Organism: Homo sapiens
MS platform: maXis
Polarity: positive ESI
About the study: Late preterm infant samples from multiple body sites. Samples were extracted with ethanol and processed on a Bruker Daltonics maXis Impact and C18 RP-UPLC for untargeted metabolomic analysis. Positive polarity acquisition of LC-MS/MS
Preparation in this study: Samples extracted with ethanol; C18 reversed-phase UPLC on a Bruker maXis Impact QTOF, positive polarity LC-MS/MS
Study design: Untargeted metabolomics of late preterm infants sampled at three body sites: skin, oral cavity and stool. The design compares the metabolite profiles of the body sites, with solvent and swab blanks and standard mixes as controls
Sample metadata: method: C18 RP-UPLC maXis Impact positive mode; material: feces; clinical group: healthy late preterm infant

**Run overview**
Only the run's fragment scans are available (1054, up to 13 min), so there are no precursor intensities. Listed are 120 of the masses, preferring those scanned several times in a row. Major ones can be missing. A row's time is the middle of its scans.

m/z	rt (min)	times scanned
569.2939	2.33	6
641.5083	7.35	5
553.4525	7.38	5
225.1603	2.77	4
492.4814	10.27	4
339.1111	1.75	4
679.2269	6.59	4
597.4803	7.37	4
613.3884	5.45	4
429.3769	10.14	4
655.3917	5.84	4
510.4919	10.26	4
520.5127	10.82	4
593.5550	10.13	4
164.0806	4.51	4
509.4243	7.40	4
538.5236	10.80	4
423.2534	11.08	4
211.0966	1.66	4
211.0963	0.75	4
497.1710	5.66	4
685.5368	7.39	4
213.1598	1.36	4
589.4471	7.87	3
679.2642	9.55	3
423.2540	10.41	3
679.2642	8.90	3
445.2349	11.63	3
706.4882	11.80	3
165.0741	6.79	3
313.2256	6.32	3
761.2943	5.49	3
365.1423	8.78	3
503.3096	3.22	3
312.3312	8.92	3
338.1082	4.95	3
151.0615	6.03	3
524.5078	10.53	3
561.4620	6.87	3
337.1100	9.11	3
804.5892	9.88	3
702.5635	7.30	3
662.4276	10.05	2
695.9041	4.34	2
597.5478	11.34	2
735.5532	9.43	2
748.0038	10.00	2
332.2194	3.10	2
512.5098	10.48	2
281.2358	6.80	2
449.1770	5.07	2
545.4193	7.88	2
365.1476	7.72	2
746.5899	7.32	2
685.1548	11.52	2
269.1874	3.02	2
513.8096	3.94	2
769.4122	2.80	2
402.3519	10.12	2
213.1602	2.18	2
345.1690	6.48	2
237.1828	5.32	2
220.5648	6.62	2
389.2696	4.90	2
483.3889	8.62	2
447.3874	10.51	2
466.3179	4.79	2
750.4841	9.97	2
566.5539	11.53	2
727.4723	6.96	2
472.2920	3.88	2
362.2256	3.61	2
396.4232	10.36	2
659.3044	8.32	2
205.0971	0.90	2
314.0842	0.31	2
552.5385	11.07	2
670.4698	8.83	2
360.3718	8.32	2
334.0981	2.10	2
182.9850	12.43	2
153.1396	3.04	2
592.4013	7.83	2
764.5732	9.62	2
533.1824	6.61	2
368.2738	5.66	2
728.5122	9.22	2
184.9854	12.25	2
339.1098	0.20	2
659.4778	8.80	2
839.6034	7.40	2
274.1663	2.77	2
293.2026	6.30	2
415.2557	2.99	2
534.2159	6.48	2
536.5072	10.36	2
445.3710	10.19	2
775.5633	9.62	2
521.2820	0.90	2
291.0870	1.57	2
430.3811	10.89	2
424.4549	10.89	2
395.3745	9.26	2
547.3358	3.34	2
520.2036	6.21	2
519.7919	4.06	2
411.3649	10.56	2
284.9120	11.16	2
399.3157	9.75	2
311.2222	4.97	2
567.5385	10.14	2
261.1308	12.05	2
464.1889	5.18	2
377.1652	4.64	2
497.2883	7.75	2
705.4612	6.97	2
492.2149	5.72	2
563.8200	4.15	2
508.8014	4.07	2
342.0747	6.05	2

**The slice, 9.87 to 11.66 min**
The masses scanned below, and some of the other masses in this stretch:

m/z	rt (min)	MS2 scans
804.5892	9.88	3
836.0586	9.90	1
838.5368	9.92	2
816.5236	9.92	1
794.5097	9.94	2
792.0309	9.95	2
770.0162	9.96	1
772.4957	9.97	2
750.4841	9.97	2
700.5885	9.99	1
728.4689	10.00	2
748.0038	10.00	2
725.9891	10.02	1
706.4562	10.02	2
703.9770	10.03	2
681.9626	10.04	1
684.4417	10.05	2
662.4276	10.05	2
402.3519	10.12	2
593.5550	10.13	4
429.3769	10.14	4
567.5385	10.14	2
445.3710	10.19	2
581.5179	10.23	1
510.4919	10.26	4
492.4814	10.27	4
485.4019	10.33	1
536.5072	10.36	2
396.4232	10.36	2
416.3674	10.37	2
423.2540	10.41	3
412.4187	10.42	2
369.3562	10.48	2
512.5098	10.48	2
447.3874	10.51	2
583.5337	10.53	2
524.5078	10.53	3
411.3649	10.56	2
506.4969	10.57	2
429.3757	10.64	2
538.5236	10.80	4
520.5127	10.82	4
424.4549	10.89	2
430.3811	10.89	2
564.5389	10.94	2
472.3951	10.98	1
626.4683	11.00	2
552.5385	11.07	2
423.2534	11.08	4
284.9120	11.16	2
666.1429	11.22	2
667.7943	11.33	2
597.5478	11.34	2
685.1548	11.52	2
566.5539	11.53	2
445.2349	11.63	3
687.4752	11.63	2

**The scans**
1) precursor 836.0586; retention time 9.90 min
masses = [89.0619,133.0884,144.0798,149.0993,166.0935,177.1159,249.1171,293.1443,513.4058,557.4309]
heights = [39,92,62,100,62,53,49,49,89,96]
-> By mass alone: 89.0619 C4H9O2+.

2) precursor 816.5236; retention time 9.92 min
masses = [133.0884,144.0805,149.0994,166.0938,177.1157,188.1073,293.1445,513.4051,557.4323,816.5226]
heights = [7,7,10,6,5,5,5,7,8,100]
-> Unknown.

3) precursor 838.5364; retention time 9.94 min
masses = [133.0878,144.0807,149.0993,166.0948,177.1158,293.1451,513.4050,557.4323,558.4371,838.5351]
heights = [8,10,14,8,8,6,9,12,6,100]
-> Unassigned.

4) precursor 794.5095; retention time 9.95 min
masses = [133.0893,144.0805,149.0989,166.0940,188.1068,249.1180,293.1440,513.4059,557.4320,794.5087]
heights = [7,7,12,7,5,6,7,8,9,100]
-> Unknown.

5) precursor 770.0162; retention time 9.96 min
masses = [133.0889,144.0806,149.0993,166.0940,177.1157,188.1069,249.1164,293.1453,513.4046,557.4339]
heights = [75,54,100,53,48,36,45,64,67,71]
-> No annotation.

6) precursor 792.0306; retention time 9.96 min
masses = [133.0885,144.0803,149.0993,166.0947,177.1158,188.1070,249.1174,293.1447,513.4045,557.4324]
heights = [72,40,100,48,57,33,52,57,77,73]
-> No confident match or formula.

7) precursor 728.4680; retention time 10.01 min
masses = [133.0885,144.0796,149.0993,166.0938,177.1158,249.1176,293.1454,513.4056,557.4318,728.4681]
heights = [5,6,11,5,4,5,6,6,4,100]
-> Not annotated.

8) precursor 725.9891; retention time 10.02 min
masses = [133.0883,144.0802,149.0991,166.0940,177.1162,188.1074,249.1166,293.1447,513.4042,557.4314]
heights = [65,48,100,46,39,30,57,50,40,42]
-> Not annotated.

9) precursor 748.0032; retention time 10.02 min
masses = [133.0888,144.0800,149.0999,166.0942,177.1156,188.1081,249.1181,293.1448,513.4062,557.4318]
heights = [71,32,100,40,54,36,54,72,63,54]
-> No annotation.

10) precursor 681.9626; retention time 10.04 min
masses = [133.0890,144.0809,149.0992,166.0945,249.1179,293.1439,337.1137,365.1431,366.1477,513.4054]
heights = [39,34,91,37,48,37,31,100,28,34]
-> Unassigned.

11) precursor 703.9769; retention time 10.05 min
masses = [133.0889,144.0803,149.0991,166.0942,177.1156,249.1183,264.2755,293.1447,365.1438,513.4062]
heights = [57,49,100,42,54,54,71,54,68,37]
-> Not annotated.

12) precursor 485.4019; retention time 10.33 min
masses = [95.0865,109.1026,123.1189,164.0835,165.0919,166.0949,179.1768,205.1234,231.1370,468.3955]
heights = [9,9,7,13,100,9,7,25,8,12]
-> Tentative formulas, best first: C32H53O3+, score 0.56. Top candidate: [M+H]+ of C32H52O3. If C32H53O3+: fragments: 231.1370 C15H19O2+, 205.1234 C13H17O2+, 165.0919 C10H13O2+, 123.1189 C9H15+, 109.1026 C8H13+, 95.0865 C7H11+.

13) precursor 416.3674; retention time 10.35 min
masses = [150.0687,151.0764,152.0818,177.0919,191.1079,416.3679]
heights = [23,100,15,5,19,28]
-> Tentative formulas, best first: C26H46N3O+, score 0.09.

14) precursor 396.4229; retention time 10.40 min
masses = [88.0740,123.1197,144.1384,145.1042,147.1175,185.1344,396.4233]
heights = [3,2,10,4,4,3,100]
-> Best ion formula, uncertain: C26H54NO+. This scan alone may not settle the call.

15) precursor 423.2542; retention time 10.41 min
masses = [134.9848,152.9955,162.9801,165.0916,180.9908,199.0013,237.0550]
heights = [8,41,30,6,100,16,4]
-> Likely formula C20H39O7P ([M+H]+, ion C20H40O7P+). This scan alone may not settle the call.
Ranked candidates for C20H39O7P [M+H]+: dibutyl 2-dibutoxyphosphorylbutanedioate, CCCCOC(=O)CC(C(=O)OCCCC)P(=O)(OCCCC)OCCCC: 30% | (1,4-dioctoxy-1,4-dioxobutan-2-yl)phosphonic acid, CCCCCCCCOC(=O)CC(C(=O)OCCCCCCCC)P(=O)(O)O: 11% | not listed: 59%
Annotated peaks: 237.0550 = C8H14O6P+ (C12H26O lost) | 180.9908 = C4H6O6P+ | 165.0916 = C10H13O2+ | 162.9801 = C4H4O5P+ | 152.9955 = C3H6O5P+ | 134.9848 = C3H4O4P+

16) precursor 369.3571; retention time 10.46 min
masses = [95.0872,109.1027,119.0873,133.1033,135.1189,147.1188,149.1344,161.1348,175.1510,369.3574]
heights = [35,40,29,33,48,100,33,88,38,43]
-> By mass alone: 149.1344 C11H17+, 135.1189 C10H15+, 109.1027 C8H13+, 95.0872 C7H11+.

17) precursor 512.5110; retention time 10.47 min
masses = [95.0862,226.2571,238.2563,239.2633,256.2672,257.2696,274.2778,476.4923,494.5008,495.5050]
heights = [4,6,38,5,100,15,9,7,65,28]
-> Likely formula C32H65NO3 ([M+H]+, ion C32H66NO3+). Likely class: Sphingolipids.
Annotated peaks: 494.5008 = C32H64NO2+ (H2O lost) | 274.2778 = C16H36NO2+ | 256.2672 = C16H34NO+ | 238.2563 = C16H32N+ | 95.0862 = C7H11+

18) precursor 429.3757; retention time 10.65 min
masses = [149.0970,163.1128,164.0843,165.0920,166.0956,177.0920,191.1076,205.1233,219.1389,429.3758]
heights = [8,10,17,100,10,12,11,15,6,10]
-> Likely formula C29H48O2 ([M+H]+, ion C29H49O2+). Likely class: Prenol lipids.
Annotated peaks: 429.3758 = precursor | 219.1389 = C14H19O2+ | 205.1233 = C13H17O2+ | 191.1076 = C12H15O2+ | 177.0920 = C11H13O2+ | 165.0920 = C10H13O2+ | 163.1128 = C11H15O+ | 149.0970 = C10H13O+

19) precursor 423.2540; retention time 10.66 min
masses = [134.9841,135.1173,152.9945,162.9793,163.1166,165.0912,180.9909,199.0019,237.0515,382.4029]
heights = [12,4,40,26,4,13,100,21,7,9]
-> Tentatively dibutyl 2-dibutoxyphosphorylbutanedioate, CCCCOC(=O)CC(C(=O)OCCCC)P(=O)(OCCCC)OCCCC (C20H39O7P, [M+H]+). This scan alone may not settle the call.
Ranked candidates for C20H39O7P [M+H]+: dibutyl 2-dibutoxyphosphorylbutanedioate, CCCCOC(=O)CC(C(=O)OCCCC)P(=O)(OCCCC)OCCCC: 51% | not listed: 49%
Annotated peaks: 237.0515 = C8H14O6P+ (C12H26O lost) | 180.9909 = C4H6O6P+ | 165.0912 = C10H13O2+ | 162.9793 = C4H4O5P+ | 152.9945 = C3H6O5P+ | 135.1173 = C10H15+ | 134.9841 = C3H4O4P+

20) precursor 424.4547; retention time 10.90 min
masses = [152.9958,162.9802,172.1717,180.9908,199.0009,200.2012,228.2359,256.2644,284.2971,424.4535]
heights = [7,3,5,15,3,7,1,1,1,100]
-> The ion is C28H58NO+. This scan alone may not settle the call.

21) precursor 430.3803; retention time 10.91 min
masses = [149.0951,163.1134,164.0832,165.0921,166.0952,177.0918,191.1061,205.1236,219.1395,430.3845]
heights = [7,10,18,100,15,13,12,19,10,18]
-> Tentative formulas, best first: C27H48N3O+, score 0.15. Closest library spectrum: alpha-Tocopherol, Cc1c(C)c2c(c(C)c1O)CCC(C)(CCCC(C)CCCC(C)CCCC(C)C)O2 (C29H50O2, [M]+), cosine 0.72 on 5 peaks; too weak to name it.

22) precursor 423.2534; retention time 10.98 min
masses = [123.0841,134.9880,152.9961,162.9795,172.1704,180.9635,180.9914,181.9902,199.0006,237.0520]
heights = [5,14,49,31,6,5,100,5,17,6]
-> Tentatively dibutyl 2-dibutoxyphosphorylbutanedioate, CCCCOC(=O)CC(C(=O)OCCCC)P(=O)(OCCCC)OCCCC (C20H39O7P, [M+H]+). This scan alone may not settle the call.
Ranked candidates for C20H39O7P [M+H]+: dibutyl 2-dibutoxyphosphorylbutanedioate, CCCCOC(=O)CC(C(=O)OCCCC)P(=O)(OCCCC)OCCCC: 57% | not listed: 43%
Annotated peaks: 237.0520 = C8H14O6P+ (C12H26O lost) | 199.0006 = C4H8O7P+ | 180.9914 = C4H6O6P+ | 162.9795 = C4H4O5P+ | 152.9961 = C3H6O5P+

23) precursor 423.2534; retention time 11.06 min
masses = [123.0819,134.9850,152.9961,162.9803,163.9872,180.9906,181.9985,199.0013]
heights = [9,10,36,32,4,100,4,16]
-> Tentatively dibutyl 2-dibutoxyphosphorylbutanedioate, CCCCOC(=O)CC(C(=O)OCCCC)P(=O)(OCCCC)OCCCC (C20H39O7P, [M+H]+). This scan alone may not settle the call.
Ranked candidates for C20H39O7P [M+H]+: dibutyl 2-dibutoxyphosphorylbutanedioate, CCCCOC(=O)CC(C(=O)OCCCC)P(=O)(OCCCC)OCCCC: 56% | not listed: 44%
Annotated peaks: 180.9906 = C4H6O6P+ | 162.9803 = C4H4O5P+ | 152.9961 = C3H6O5P+ | 134.9850 = C3H4O4P+ | 123.0819 = C8H11O+

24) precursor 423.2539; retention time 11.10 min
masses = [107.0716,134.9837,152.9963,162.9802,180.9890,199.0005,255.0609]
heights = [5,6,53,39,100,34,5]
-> Tentatively dibutyl 2-dibutoxyphosphorylbutanedioate, CCCCOC(=O)CC(C(=O)OCCCC)P(=O)(OCCCC)OCCCC (C20H39O7P, [M+H]+). This scan alone may not settle the call.
Ranked candidates for C20H39O7P [M+H]+: dibutyl 2-dibutoxyphosphorylbutanedioate, CCCCOC(=O)CC(C(=O)OCCCC)P(=O)(OCCCC)OCCCC: 56% | not listed: 44%
Annotated peaks: 199.0005 = C4H8O7P+ | 180.9890 = C4H6O6P+ | 162.9802 = C4H4O5P+ | 152.9963 = C3H6O5P+ | 134.9837 = C3H4O4P+ | 107.0716 = C4H11O3+

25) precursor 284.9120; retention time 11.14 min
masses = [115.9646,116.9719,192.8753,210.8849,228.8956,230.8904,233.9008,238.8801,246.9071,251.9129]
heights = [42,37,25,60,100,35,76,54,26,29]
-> Reads as inorganic or metal-containing ion.

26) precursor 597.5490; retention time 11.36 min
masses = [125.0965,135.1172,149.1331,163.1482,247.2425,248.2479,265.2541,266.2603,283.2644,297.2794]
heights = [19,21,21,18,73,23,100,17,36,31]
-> Likely formula C37H72O5 ([M+H]+, ion C37H73O5+).
Ranked candidates for C37H72O5 [M+H]+: (18-methoxy-18-oxooctadecan-7-yl) 12-hydroxyoctadecanoate, CCCCCCC(O)CCCCCCCCCCC(=O)OC(CCCCCC)CCCCCCCCCCC(=O)OC: 26% | not listed: 74%
Annotated peaks: 297.2794 = C19H37O2+ | 283.2644 = C18H35O2+ | 265.2541 = C18H33O+ | 247.2425 = C18H31+ | 163.1482 = C12H19+ | 149.1331 = C11H17+ | 135.1172 = C10H15+ | 125.0965 = C8H13O+

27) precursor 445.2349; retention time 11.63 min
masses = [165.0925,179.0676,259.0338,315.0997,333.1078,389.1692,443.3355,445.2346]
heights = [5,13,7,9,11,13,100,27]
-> Best ion formula, uncertain: C20H39NaO7P+. Much of the strong signal is not assigned to this ion.

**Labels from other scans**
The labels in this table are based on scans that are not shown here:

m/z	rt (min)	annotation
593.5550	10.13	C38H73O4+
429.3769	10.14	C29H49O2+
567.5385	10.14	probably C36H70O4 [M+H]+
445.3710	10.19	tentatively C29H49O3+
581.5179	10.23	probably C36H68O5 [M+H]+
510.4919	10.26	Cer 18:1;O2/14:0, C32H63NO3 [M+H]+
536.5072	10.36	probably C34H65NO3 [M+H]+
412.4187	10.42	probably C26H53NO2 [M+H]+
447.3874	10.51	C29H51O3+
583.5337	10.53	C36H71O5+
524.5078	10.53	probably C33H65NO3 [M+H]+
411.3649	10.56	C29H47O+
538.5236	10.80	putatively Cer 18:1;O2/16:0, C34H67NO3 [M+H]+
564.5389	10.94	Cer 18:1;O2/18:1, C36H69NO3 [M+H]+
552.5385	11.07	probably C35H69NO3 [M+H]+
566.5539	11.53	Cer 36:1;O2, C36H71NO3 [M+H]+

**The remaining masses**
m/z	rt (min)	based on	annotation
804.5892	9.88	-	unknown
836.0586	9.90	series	probably a PEG-type polymer or detergent, in a series 44.026 Da apart in neutral mass
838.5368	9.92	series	probably a PEG-type polymer or detergent, in a series 44.026 Da apart in neutral mass
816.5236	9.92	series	probably a PEG-type polymer or detergent, in a series 44.026 Da apart in neutral mass
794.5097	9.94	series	probably a PEG-type polymer or detergent, in a series 44.026 Da apart in neutral mass
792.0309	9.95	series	probably a PEG-type polymer or detergent, in a series 44.026 Da apart in neutral mass
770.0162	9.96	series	probably a PEG-type polymer or detergent, in a series 44.026 Da apart in neutral mass
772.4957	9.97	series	probably a PEG-type polymer or detergent, in a series 44.026 Da apart in neutral mass
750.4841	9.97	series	probably a PEG-type polymer or detergent, in a series 44.026 Da apart in neutral mass
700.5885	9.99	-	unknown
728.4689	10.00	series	probably a PEG-type polymer or detergent, in a series 44.026 Da apart in neutral mass
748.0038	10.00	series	probably a PEG-type polymer or detergent, in a series 44.026 Da apart in neutral mass
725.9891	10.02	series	probably a PEG-type polymer or detergent, in a series 44.026 Da apart in neutral mass
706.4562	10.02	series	probably a PEG-type polymer or detergent, in a series 44.026 Da apart in neutral mass
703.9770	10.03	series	probably a PEG-type polymer or detergent, in a series 44.026 Da apart in neutral mass
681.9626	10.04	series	probably a PEG-type polymer or detergent, in a series 44.026 Da apart in neutral mass
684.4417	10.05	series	probably a PEG-type polymer or detergent, in a series 44.026 Da apart in neutral mass
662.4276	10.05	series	probably a PEG-type polymer or detergent, in a series 44.026 Da apart in neutral mass
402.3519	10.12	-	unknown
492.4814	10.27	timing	probably [M+H-H2O]+ of the molecule that gives 510.4919 (Cer 18:1;O2/14:0)
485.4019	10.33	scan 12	unknown
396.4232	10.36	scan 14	tentatively C26H54NO+
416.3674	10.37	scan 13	unknown
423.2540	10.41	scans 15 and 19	tentatively dibutyl 2-dibutoxyphosphorylbutanedioate, C20H39O7P [M+H]+, usually a lab contaminant
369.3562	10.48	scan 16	unknown
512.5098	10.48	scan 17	probably C32H65NO3 [M+H]+
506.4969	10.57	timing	probably [M+H-H2O]+ of the molecule that gives 524.5078 (C33H65NO3)
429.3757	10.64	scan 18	probably C29H48O2 [M+H]+
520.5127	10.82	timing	probably [M+H-H2O]+ of the molecule that gives 538.5236 (putatively Cer 18:1;O2/16:0)
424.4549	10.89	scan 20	probably C28H58NO+
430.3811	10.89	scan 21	unknown
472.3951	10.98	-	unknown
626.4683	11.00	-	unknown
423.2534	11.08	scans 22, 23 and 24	tentatively dibutyl 2-dibutoxyphosphorylbutanedioate, C20H39O7P [M+H]+, usually a lab contaminant
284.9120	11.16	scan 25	probably an inorganic or metal-containing ion
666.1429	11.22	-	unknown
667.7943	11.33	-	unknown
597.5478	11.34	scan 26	probably C37H72O5 [M+H]+
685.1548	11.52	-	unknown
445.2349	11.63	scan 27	tentatively C20H39NaO7P+ (the spectrum may be mixed)
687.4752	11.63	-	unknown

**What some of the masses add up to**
- At 10.26 min, 2 masses probably come from one molecule, Cer 18:1;O2/14:0 (C32H63NO3): 510.4919 [M+H]+ and 492.4814 [M+H-H2O]+.
- At 10.53 min, 2 masses probably come from one molecule, C33H65NO3: 524.5078 [M+H]+ and 506.4969 [M+H-H2O]+.
- At 10.80 min, 2 masses probably come from one molecule, putatively Cer 18:1;O2/16:0 (C34H67NO3): 538.5236 [M+H]+ and 520.5127 [M+H-H2O]+.